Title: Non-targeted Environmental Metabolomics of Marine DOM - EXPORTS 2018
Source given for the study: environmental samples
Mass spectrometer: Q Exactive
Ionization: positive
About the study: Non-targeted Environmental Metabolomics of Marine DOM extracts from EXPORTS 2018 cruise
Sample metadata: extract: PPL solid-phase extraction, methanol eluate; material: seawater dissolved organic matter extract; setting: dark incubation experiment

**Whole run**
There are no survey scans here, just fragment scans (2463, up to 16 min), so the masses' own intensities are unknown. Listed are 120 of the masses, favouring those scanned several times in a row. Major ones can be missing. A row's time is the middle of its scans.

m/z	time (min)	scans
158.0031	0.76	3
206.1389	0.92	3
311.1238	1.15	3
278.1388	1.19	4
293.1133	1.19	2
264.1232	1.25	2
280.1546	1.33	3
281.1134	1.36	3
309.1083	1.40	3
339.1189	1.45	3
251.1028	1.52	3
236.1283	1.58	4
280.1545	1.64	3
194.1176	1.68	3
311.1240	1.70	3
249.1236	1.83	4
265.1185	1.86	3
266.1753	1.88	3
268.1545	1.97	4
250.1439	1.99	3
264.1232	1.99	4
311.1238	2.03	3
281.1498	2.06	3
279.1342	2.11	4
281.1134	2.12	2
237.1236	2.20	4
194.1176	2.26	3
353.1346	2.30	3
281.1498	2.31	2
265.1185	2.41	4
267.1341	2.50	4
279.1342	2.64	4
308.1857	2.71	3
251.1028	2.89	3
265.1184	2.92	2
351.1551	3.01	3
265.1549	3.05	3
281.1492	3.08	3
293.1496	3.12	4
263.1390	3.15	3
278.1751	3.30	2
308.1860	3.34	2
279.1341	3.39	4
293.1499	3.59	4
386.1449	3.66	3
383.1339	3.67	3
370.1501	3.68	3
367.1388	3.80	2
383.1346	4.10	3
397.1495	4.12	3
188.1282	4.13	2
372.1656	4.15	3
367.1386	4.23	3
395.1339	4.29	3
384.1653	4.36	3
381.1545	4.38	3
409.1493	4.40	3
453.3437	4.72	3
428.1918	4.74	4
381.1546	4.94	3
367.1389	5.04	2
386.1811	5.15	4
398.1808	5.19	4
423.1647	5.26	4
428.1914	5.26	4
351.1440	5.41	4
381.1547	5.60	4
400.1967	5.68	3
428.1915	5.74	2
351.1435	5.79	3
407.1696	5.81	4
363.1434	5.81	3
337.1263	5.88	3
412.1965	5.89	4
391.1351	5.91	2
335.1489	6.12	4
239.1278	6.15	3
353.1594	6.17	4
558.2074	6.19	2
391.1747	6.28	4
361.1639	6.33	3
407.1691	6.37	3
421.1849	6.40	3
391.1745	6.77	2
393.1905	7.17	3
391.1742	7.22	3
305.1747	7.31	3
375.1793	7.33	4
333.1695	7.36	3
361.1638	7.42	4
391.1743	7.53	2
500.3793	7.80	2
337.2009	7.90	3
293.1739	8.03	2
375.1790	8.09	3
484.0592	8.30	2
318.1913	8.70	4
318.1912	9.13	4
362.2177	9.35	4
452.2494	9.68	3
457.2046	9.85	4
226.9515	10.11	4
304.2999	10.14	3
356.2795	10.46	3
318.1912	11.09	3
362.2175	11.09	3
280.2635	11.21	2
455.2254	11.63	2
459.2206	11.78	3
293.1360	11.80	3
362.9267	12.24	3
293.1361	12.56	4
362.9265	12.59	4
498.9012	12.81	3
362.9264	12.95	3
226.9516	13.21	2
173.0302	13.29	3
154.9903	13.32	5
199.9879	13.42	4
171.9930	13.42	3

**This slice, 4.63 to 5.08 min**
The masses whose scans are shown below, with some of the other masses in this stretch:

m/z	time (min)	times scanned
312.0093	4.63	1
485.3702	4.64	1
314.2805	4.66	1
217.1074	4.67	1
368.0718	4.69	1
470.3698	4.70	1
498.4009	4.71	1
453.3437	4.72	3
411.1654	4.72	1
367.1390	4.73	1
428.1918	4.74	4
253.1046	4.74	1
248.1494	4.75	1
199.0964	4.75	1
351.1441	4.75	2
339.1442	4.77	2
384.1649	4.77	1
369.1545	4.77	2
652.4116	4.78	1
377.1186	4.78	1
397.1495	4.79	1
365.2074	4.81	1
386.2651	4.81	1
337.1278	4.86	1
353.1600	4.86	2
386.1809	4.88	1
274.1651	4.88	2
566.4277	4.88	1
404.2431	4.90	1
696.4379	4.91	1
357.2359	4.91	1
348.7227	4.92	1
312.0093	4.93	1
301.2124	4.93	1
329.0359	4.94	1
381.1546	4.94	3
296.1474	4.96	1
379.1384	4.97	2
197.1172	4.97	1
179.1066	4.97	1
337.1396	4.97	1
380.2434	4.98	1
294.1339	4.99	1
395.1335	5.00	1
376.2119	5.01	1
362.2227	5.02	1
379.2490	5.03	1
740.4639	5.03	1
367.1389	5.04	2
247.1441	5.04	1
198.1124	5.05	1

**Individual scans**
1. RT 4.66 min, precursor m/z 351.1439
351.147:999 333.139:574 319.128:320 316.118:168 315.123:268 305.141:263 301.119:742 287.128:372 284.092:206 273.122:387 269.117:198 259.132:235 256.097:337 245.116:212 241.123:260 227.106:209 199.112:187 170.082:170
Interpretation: Neutral losses: 2 H2O to 315.123, CH2O2 + H2O to 287.128. Small ions: 170.082 C8H12NO3+.

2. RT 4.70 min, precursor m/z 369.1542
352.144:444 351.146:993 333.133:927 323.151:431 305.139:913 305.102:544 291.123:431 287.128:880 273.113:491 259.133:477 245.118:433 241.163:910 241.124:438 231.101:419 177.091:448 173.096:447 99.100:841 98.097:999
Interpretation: Likely formula C18H24O8 ([M+H]+, ion C18H25O8+). This scan alone may not settle the call. (p = 0.87).
Fragment ions: 173.096 C12H13O+ | 177.091 C11H13O2+ | 231.101 C14H15O3+ | 245.118 C15H17O3+ | 259.133 C16H19O3+ | 273.113 C16H17O4+ | 287.128 C17H19O4+ | 291.123 C16H19O5+ (loss of C2H6O3) | 305.102 C16H17O6+ | 305.139 C17H21O5+ (loss of CH2O2 + H2O) | 333.133 C18H21O6+ (loss of 2 H2O)

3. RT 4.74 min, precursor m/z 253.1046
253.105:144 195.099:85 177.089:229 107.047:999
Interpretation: Likely formula C11H18O5 ([M+Na]+, ion C11H18NaO5+). Another ion of the same compound would help confirm this. (p = 0.91).
Fragment ions: 107.047 C5H8NaO+ | 177.089 C9H14NaO2+ (loss of C2H4O3) | 195.099 C9H16NaO3+ (loss of C2H2O2) | 253.105 C11H18NaO5+ precursor

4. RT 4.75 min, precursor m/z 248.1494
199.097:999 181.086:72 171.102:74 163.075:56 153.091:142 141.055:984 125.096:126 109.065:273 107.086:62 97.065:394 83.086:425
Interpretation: Elutes with scan 3, and the two masses fit one molecule, C11H18O5, as [M+Na]+ there and [M+NH4]+ here. That would make the ion C11H22NO5+.
Fragment ions: 83.086 C6H11+ | 97.065 C6H9O+ | 107.086 C8H11+ | 109.065 C7H9O+ | 125.096 C8H13O+ | 153.091 C9H13O2+ | 163.075 C10H11O2+ | 171.102 C9H15O3+ (loss of C2H7NO2) | 181.086 C10H13O3+ | 199.097 C10H15O4+

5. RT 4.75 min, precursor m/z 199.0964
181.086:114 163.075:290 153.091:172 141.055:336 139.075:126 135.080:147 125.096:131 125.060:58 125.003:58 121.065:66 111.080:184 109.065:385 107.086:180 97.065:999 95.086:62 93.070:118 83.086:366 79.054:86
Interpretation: Ion formula C10H15O4+; adduct and structure open. (p = 1.00).
Fragment ions: 79.054 C6H7+ | 83.086 C6H11+ | 93.070 C7H9+ | 95.086 C7H11+ | 97.065 C6H9O+ | 107.086 C8H11+ (loss of C2H4O4) | 109.065 C7H9O+ (loss of C3H6O3) | 111.080 C7H11O+ (loss of C3H4O3) | 121.065 C8H9O+ (loss of C2H6O3) | 125.060 C7H9O2+ (loss of C3H6O2) | 125.096 C8H13O+ (loss of C2H2O3) | 135.080 C9H11O+ (loss of CH2O2 + H2O) | 139.075 C8H11O2+ (loss of C2H4O2) | 141.055 C7H9O3+ (loss of C3H6O) | 153.091 C9H13O2+ (loss of CH2O2) | 163.075 C10H11O2+ (loss of 2 H2O) | 181.086 C10H13O3+ (loss of H2O)

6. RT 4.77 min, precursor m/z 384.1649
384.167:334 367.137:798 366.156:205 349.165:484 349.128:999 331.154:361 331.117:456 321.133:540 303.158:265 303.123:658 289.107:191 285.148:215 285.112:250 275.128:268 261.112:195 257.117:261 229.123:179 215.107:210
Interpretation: Ion formula C18H26NO8+; adduct and structure open. (p = 1.00).
Fragment ions: 215.107 C14H15O2+ | 229.123 C15H17O2+ | 257.117 C16H17O3+ | 261.112 C15H17O4+ | 275.128 C16H19O4+ | 285.112 C17H17O4+ | 289.107 C16H17O5+ | 303.123 C17H19O5+ | 321.133 C17H21O6+ (loss of CH5NO2) | 331.117 C18H19O6+ (loss of 2 H2O + NH3) | 349.128 C18H21O7+ (loss of H2O + NH3) | 366.156 C18H24NO7+ (loss of H2O) | 384.167 C18H26NO8+ precursor

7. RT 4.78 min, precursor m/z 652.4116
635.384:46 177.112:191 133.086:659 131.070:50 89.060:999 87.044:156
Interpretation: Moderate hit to HO-PEG14-OH, OCCOCCOCCOCCOCCOCCOCCOCCOCCOCCOCCOCCOCCOCCO; C28H58O15 as [M+NH4]+. The formula is firmer than the structure.
Fragment ions: 87.044 C4H7O2+ | 89.060 C4H9O2+ | 131.070 C6H11O3+ | 133.086 C6H13O3+ | 177.112 C8H17O4+

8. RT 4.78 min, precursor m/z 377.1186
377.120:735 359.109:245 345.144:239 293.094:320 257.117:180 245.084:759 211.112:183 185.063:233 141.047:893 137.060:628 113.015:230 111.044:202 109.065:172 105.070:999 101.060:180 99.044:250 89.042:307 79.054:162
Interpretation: Small ions: 111.044 C6H7O2+, 109.065 C7H9O+, 105.070 C8H9+, 101.060 C5H9O2+, 99.044 C5H7O2+, 79.054 C6H7+.

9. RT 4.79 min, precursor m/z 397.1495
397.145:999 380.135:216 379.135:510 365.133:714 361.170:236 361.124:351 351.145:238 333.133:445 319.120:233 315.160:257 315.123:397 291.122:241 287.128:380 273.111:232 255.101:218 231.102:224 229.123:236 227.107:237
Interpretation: Neutral losses: CH2O2 to 351.145, CH2O2 + H2O to 333.133.

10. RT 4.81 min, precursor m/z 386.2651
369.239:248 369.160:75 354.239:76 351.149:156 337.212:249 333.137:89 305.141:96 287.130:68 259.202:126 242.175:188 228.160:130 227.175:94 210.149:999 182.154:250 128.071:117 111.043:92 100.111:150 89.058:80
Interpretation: Likely formula C19H35N3O5 ([M+H]+, ion C19H36N3O5+). (p = 0.76).
Fragment ions: 128.071 C6H10NO2+ | 182.154 C11H20NO+ | 210.149 C12H20NO2+ | 227.175 C12H23N2O2+ | 228.160 C12H22NO3+ | 242.175 C13H24NO3+ | 259.202 C13H27N2O3+ | 337.212 C18H29N2O4+ | 354.239 C18H32N3O4+ (loss of CH4O) | 369.239 C19H33N2O5+ (loss of NH3)

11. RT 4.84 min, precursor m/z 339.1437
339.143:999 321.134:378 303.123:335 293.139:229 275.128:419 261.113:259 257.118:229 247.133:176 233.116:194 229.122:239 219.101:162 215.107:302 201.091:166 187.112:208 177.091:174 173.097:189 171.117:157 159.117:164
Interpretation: Likely formula C17H22O7 ([M+H]+, ion C17H23O7+). (p = 0.93).
Fragment ions: 159.117 C12H15+ | 171.117 C13H15+ | 173.097 C12H13O+ | 177.091 C11H13O2+ | 187.112 C13H15O+ | 201.091 C13H13O2+ | 215.107 C14H15O2+ | 219.101 C13H15O3+ | 229.122 C15H17O2+ | 247.133 C15H19O3+ (loss of C2H4O4) | 257.118 C16H17O3+ | 261.113 C15H17O4+ (loss of C2H6O3) | 275.128 C16H19O4+ (loss of CH2O2 + H2O) | 293.139 C16H21O5+ (loss of CH2O2) | 303.123 C17H19O5+ (loss of 2 H2O) | 321.134 C17H21O6+ (loss of H2O) | 339.143 C17H23O7+ precursor

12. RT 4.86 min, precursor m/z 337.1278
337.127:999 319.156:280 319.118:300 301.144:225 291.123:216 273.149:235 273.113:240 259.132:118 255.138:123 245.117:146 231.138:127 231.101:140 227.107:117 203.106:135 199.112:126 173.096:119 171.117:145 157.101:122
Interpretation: Ion formula C17H21O7+; adduct and structure open. (p = 0.98).
Fragment ions: 157.101 C12H13+ | 171.117 C13H15+ | 173.096 C12H13O+ | 199.112 C14H15O+ | 203.106 C13H15O2+ | 227.107 C15H15O2+ | 231.101 C14H15O3+ | 231.138 C15H19O2+ | 245.117 C15H17O3+ (loss of C2H4O4) | 259.132 C16H19O3+ (loss of CH2O4) | 273.113 C16H17O4+ (loss of CH2O2 + H2O) | 291.123 C16H19O5+ (loss of CH2O2) | 319.118 C17H19O6+ (loss of H2O) | 337.127 C17H21O7+ precursor

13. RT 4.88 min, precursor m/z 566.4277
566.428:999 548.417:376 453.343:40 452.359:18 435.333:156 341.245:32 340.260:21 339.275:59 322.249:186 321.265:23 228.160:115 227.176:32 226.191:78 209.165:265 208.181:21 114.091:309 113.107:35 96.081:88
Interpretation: Tentatively O=C1CCCCCNC(=O)CCCCCNC(=O)CCCCCNC(=O)CCCCCNC(=O)CCCCCN1 (C30H55N5O5, [M+H]+). (p = 0.58).
Candidates for C30H55N5O5 [M+H]+, with the chance of each: O=C1CCCCCNC(=O)CCCCCNC(=O)CCCCCNC(=O)CCCCCNC(=O)CCCCCN1: 58% | something else: 42%
Fragment ions: 96.081 C6H10N+ | 113.107 C6H13N2+ | 114.091 C6H12NO+ | 208.181 C12H22N3+ | 209.165 C12H21N2O+ | 226.191 C12H24N3O+ | 227.176 C12H23N2O2+ | 228.160 C12H22NO3+ | 321.265 C18H33N4O+ | 322.249 C18H32N3O2+ | 339.275 C18H35N4O2+ | 340.260 C18H34N3O3+ | 341.245 C18H33N2O4+ | 435.333 C24H43N4O3+ | 452.359 C24H46N5O3+ | 453.343 C24H45N4O4+ | 548.417 C30H54N5O4+ (loss of H2O) | 566.428 C30H56N5O5+ precursor

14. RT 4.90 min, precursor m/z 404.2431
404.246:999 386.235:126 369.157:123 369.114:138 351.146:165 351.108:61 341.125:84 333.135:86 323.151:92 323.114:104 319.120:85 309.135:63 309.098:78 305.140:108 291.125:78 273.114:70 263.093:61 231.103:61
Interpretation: Probably not a sample metabolite as such: calcium adduct ion, CaC15H39N3O5Na+. (p = 0.67)

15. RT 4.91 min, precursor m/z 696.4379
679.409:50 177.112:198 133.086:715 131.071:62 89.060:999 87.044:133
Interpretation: Likely HO-PEG15-OH, OCCOCCOCCOCCOCCOCCOCCOCCOCCOCCOCCOCCOCCOCCOCCO (C30H62O16, [M+NH4]+). (p = 0.89).
Candidates for C30H62O16 [M+NH4]+, with the chance of each: HO-PEG15-OH, OCCOCCOCCOCCOCCOCCOCCOCCOCCOCCOCCOCCOCCOCCOCCO: 89% | something else: 11%
Fragment ions: 87.044 C4H7O2+ | 89.060 C4H9O2+ (*CCOCCO) | 131.071 C6H11O3+ | 133.086 C6H13O3+ (*CCOCCOCCO) | 177.112 C8H17O4+ (*CCOCCOCCOCCO) | 679.409 C30H63O16+ (loss of NH3)

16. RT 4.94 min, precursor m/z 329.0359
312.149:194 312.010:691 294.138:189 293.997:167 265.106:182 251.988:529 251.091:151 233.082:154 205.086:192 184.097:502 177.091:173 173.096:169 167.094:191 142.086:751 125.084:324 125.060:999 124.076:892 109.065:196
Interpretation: Neutral losses: NH3 to 312.010. Formula candidates: C13H14ClN2O4S+, score 0.56; C14H14KN2O3S+, score 0.08. Top candidate: [M+H]+ of C13H13ClN2O4S. If C13H14ClN2O4S+: fragment formulas: 312.010 C13H11ClNO4S+, 251.988 C11H7ClNO2S+, 233.082 C13H13O4+, 205.086 C12H13O3+, 177.091 C11H13O2+, 173.096 C12H13O+, 142.086 C7H12NO2+, 125.060 C7H9O2+, 124.076 C7H10NO+, 109.065 C7H9O+.

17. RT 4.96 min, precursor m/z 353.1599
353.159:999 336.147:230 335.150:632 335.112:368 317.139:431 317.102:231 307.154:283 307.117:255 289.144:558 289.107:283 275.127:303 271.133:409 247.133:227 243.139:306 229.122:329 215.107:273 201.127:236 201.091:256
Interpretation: Likely formula C18H24O7 ([M+H]+, ion C18H25O7+). (p = 0.83).
Candidates for C18H24O7 [M+H]+, with the chance of each: CC1C(=O)OC2CC34C5CC(C(C)(C)C)C3C(O)OC4(C(=O)O5)C21O: 8% | CC(O)C1OC(=O)CC2C1CC1OC(=O)C3(C)C(O)C4OC4C2(C)C13 (in silico): 4% | C=C(C)C1C2OC(=O)C1C1(O)C3OC3C3(CCC(C)(O)O3)C1(C)C2O: 3% | something else: 85%
Fragment ions: 201.091 C13H13O2+ | 201.127 C14H17O+ | 215.107 C14H15O2+ | 229.122 C15H17O2+ | 243.139 C16H19O2+ | 247.133 C15H19O3+ | 271.133 C17H19O3+ | 275.127 C16H19O4+ (loss of C2H6O3) | 289.107 C16H17O5+ | 289.144 C17H21O4+ (loss of CH2O2 + H2O) | 307.117 C16H19O6+ (loss of C2H6O) | 307.154 C17H23O5+ (loss of CH2O2) | 317.139 C18H21O5+ (loss of 2 H2O) | 335.150 C18H23O6+ (loss of H2O) | 353.159 C18H25O7+ precursor

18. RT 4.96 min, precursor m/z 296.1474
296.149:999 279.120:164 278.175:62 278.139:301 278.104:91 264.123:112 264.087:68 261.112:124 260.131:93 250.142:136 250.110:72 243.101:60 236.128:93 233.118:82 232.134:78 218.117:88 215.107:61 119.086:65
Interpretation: Ion formula C13H23NNaO5+; adduct and structure open. Another ion of the same compound would help confirm this.

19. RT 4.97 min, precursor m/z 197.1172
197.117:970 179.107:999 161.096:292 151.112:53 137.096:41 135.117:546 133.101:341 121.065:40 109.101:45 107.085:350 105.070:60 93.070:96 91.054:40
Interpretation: [M+H]+, C11H16O3, CC1(C)CC(O)CC2(C)OC(=O)C=C12, Loliolide [level 2].
Fragment ions: 91.054 C7H7+ | 93.070 C7H9+ | 105.070 C8H9+ (loss of C3H8O3) | 107.085 C8H11+ (loss of C3H6O3) | 109.101 C8H13+ (loss of C3H4O3) | 121.065 C8H9O+ (loss of C3H8O2) | 133.101 C10H13+ (loss of CH2O2 + H2O) | 135.117 C10H15+ (loss of CH2O3) | 137.096 C9H13O+ (loss of C2H4O2) | 151.112 C10H15O+ (loss of CH2O2) | 161.096 C11H13O+ (loss of 2 H2O) | 179.107 C11H15O2+ (loss of H2O) | 197.117 C11H17O3+ precursor

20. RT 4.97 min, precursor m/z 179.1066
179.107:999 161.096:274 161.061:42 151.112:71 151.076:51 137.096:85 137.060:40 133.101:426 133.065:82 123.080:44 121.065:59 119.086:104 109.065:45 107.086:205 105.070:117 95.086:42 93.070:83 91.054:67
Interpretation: Elutes with scan 19, and together they fit one molecule, C11H16O3, as [M+H]+ there and [M+H-H2O]+ here. That would make the ion C11H15O2+.
Fragment ions: 91.054 C7H7+ (loss of C4H8O2) | 93.070 C7H9+ (loss of C4H6O2) | 95.086 C7H11+ (loss of C4H4O2) | 105.070 C8H9+ (loss of C3H6O2) | 107.086 C8H11+ (loss of C3H4O2) | 109.065 C7H9O+ (loss of C4H6O) | 119.086 C9H11+ (loss of C2H4O2) | 121.065 C8H9O+ (loss of C3H6O) | 133.065 C9H9O+ (loss of C2H6O) | 133.101 C10H13+ (loss of CH2O2) | 137.060 C8H9O2+ (loss of C3H6) | 137.096 C9H13O+ (loss of C2H2O) | 151.076 C9H11O2+ (loss of C2H4) | 151.112 C10H15O+ (loss of CO) | 161.096 C11H13O+ (loss of H2O) | 179.107 C11H15O2+ precursor

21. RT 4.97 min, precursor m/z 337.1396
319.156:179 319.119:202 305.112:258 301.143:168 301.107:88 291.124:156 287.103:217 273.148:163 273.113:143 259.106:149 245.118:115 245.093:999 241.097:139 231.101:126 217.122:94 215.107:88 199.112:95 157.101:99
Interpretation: Small ions: 157.101 C12H13+. Formula candidates: C16H21N2O6+, score 0.43.

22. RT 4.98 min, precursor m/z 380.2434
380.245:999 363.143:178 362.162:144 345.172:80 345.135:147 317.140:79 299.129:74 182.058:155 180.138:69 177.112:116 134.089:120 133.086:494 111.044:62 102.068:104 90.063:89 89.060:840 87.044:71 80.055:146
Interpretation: Tentative composition C21H34NO5+. (p = 0.88).
Fragment ions: 87.044 C4H7O2+ | 111.044 C6H7O2+ | 180.138 C11H18NO+ | 182.058 C9H10O4+• | 380.245 C21H34NO5+ precursor

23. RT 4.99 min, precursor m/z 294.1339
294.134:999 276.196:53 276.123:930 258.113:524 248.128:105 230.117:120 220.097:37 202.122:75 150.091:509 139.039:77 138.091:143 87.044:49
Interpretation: Ion formula C15H20NO5+; adduct and structure open. (p = 1.00).
Fragment ions: 87.044 C4H7O2+ | 138.091 C8H12NO+ | 139.039 C7H7O3+ | 150.091 C9H12NO+ | 202.122 C13H16NO+ (loss of C2H4O4) | 220.097 C12H14NO3+ (loss of C3H6O2) | 230.117 C14H16NO2+ (loss of CH2O2 + H2O) | 248.128 C14H18NO3+ (loss of CH2O2) | 258.113 C15H16NO3+ (loss of 2 H2O) | 276.123 C15H18NO4+ (loss of H2O) | 294.134 C15H20NO5+ precursor

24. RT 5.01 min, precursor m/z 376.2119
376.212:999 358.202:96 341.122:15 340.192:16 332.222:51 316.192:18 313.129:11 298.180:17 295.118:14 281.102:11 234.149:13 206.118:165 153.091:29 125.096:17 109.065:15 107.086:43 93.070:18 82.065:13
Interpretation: Likely formula C21H29NO5 ([M+H]+, ion C21H30NO5+). (p = 0.75).
Fragment ions: 82.065 C5H8N+ | 93.070 C7H9+ | 107.086 C8H11+ | 109.065 C7H9O+ | 125.096 C8H13O+ | 153.091 C9H13O2+ | 206.118 C12H16NO2+ | 234.149 C14H20NO2+ | 298.180 C19H24NO2+ (loss of C2H6O3) | 316.192 C19H26NO3+ (loss of C2H4O2) | 332.222 C20H30NO3+ (loss of CO2) | 340.192 C21H26NO3+ (loss of 2 H2O) | 358.202 C21H28NO4+ (loss of H2O) | 376.212 C21H30NO5+ precursor

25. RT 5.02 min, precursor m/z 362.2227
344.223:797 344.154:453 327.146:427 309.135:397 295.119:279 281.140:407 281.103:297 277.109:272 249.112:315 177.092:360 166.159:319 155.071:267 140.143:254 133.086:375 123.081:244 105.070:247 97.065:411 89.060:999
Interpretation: Reads as metal adduct ion. (p = 0.53)

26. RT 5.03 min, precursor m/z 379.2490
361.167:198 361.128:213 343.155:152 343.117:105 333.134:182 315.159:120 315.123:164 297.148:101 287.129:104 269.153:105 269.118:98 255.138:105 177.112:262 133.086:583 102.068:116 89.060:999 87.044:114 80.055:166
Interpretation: Tentative composition C22H35O5+. (p = 0.76).
Fragment ions: 87.044 C4H7O2+

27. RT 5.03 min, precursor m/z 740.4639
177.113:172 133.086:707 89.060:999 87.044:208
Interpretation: Likely HO-PEG16-OH, OCCOCCOCCOCCOCCOCCOCCOCCOCCOCCOCCOCCOCCOCCOCCOCCO (C32H66O17, [M+NH4]+). (p = 0.83). Class: Organooxygen compounds.
Candidates for C32H66O17 [M+NH4]+, with the chance of each: HO-PEG16-OH, OCCOCCOCCOCCOCCOCCOCCOCCOCCOCCOCCOCCOCCOCCOCCOCCO: 83% | something else: 17%
Fragment ions: 87.044 C4H7O2+ | 89.060 C4H9O2+ (*CCOCCO) | 133.086 C6H13O3+ (*CCOCCOCCO) | 177.113 C8H17O4+ (*CCOCCOCCOCCO)

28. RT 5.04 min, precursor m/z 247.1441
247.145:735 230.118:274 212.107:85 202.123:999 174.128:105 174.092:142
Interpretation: Ion formula C14H19N2O2+; adduct and structure open. (p = 1.00).
Fragment ions: 174.092 C11H12NO+ (loss of C3H7NO) | 174.128 C12H16N+ (loss of C2H3NO2) | 202.123 C13H16NO+ (loss of CH3NO) | 212.107 C14H14NO+ (loss of H2O + NH3) | 230.118 C14H16NO2+ (loss of NH3) | 247.145 C14H19N2O2+ precursor

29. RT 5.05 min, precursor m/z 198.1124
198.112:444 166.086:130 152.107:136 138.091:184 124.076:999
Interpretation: Likely formula C10H15NO3 ([M+H]+, ion C10H16NO3+). (p = 0.73).
Fragment ions: 124.076 C7H10NO+ (loss of C3H6O2) | 138.091 C8H12NO+ (loss of C2H4O2) | 152.107 C9H14NO+ (loss of CH2O2) | 166.086 C9H12NO2+ (loss of CH4O) | 198.112 C10H16NO3+ precursor

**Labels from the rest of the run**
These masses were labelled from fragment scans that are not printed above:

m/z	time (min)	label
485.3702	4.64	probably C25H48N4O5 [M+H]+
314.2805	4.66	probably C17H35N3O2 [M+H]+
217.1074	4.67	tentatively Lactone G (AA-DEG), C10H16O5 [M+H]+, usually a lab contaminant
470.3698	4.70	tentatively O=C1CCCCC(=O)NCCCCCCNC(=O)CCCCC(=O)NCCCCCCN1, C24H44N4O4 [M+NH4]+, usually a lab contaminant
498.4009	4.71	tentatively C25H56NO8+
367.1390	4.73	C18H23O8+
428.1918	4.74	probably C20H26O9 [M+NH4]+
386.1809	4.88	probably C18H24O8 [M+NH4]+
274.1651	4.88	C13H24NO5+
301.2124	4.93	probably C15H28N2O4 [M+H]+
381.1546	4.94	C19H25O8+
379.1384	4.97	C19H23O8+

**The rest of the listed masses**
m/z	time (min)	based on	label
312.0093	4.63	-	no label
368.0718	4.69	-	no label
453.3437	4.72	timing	probably [M+H]+ of the molecule that gives 470.3698 (tentatively O=C1CCCCC(=O)NCCCCCCNC(=O)CCCCC(=O)NCCCCCCN1), usually a lab contaminant
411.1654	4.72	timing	probably [M+H]+ of the molecule that gives 428.1918 (C20H26O9)
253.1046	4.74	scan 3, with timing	probably [M+Na]+ of the molecule that gives 248.1494 (C11H18O5)
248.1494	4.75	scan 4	probably C11H18O5 [M+NH4]+
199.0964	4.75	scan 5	C10H15O4+
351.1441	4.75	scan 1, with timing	probably [M+H-H2O]+ of the molecule that gives 369.1545 (C18H24O8)
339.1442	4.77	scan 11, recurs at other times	probably C17H22O7 [M+H]+ (perhaps background, or a peak's tail)
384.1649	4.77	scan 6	C18H26NO8+
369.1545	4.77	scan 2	probably C18H24O8 [M+H]+
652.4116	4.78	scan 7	tentatively HO-PEG14-OH or an isomer, C28H58O15 [M+NH4]+, usually a lab contaminant
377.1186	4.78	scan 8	no label
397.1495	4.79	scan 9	no label
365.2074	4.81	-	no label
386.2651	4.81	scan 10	probably C19H35N3O5 [M+H]+
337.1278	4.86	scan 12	C17H21O7+
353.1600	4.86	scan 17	probably C18H24O7 [M+H]+
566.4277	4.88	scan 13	tentatively O=C1CCCCCNC(=O)CCCCCNC(=O)CCCCCNC(=O)CCCCCNC(=O)CCCCCN1, C30H55N5O5 [M+H]+, usually a lab contaminant
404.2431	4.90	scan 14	probably a calcium adduct ion
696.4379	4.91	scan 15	likely HO-PEG15-OH, C30H62O16 [M+NH4]+, usually a lab contaminant
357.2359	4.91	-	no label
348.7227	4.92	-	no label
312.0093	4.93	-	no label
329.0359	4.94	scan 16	no label
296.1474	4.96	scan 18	probably C13H23NNaO5+
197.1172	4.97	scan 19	putatively Loliolide, C11H16O3 [M+H]+
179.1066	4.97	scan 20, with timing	probably [M+H-H2O]+ of the molecule that gives 197.1172 (putatively Loliolide)
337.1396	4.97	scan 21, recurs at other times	no label (perhaps background, or a peak's tail)
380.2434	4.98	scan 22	tentatively C21H34NO5+
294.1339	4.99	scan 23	C15H20NO5+
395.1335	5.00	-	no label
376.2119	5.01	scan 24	probably C21H29NO5 [M+H]+
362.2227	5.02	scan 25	probably a metal adduct ion
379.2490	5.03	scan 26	tentatively C22H35O5+
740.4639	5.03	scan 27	likely HO-PEG16-OH, C32H66O17 [M+NH4]+, usually a lab contaminant
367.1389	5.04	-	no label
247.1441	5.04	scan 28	C14H19N2O2+
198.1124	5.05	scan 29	probably C10H15NO3 [M+H]+

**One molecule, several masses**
- At 4.70 min, 2 masses probably come from one molecule, tentatively O=C1CCCCC(=O)NCCCCCCNC(=O)CCCCC(=O)NCCCCCCN1 (C24H44N4O4), usually a lab contaminant: 470.3698 [M+NH4]+ and 453.3437 [M+H]+.
- At 4.74 min, 2 masses probably come from one molecule, C20H26O9: 428.1918 [M+NH4]+ and 411.1654 [M+H]+.
- At 4.75 min, 2 masses probably come from one molecule, C11H18O5: 248.1494 [M+NH4]+ and 253.1046 [M+Na]+.
- At 4.77 min, 2 masses probably come from one molecule, C18H24O8: 369.1545 [M+H]+ and 351.1441 [M+H-H2O]+.
- At 4.97 min, 2 masses probably come from one molecule, putatively Loliolide (C11H16O3): 197.1172 [M+H]+ and 179.1066 [M+H-H2O]+.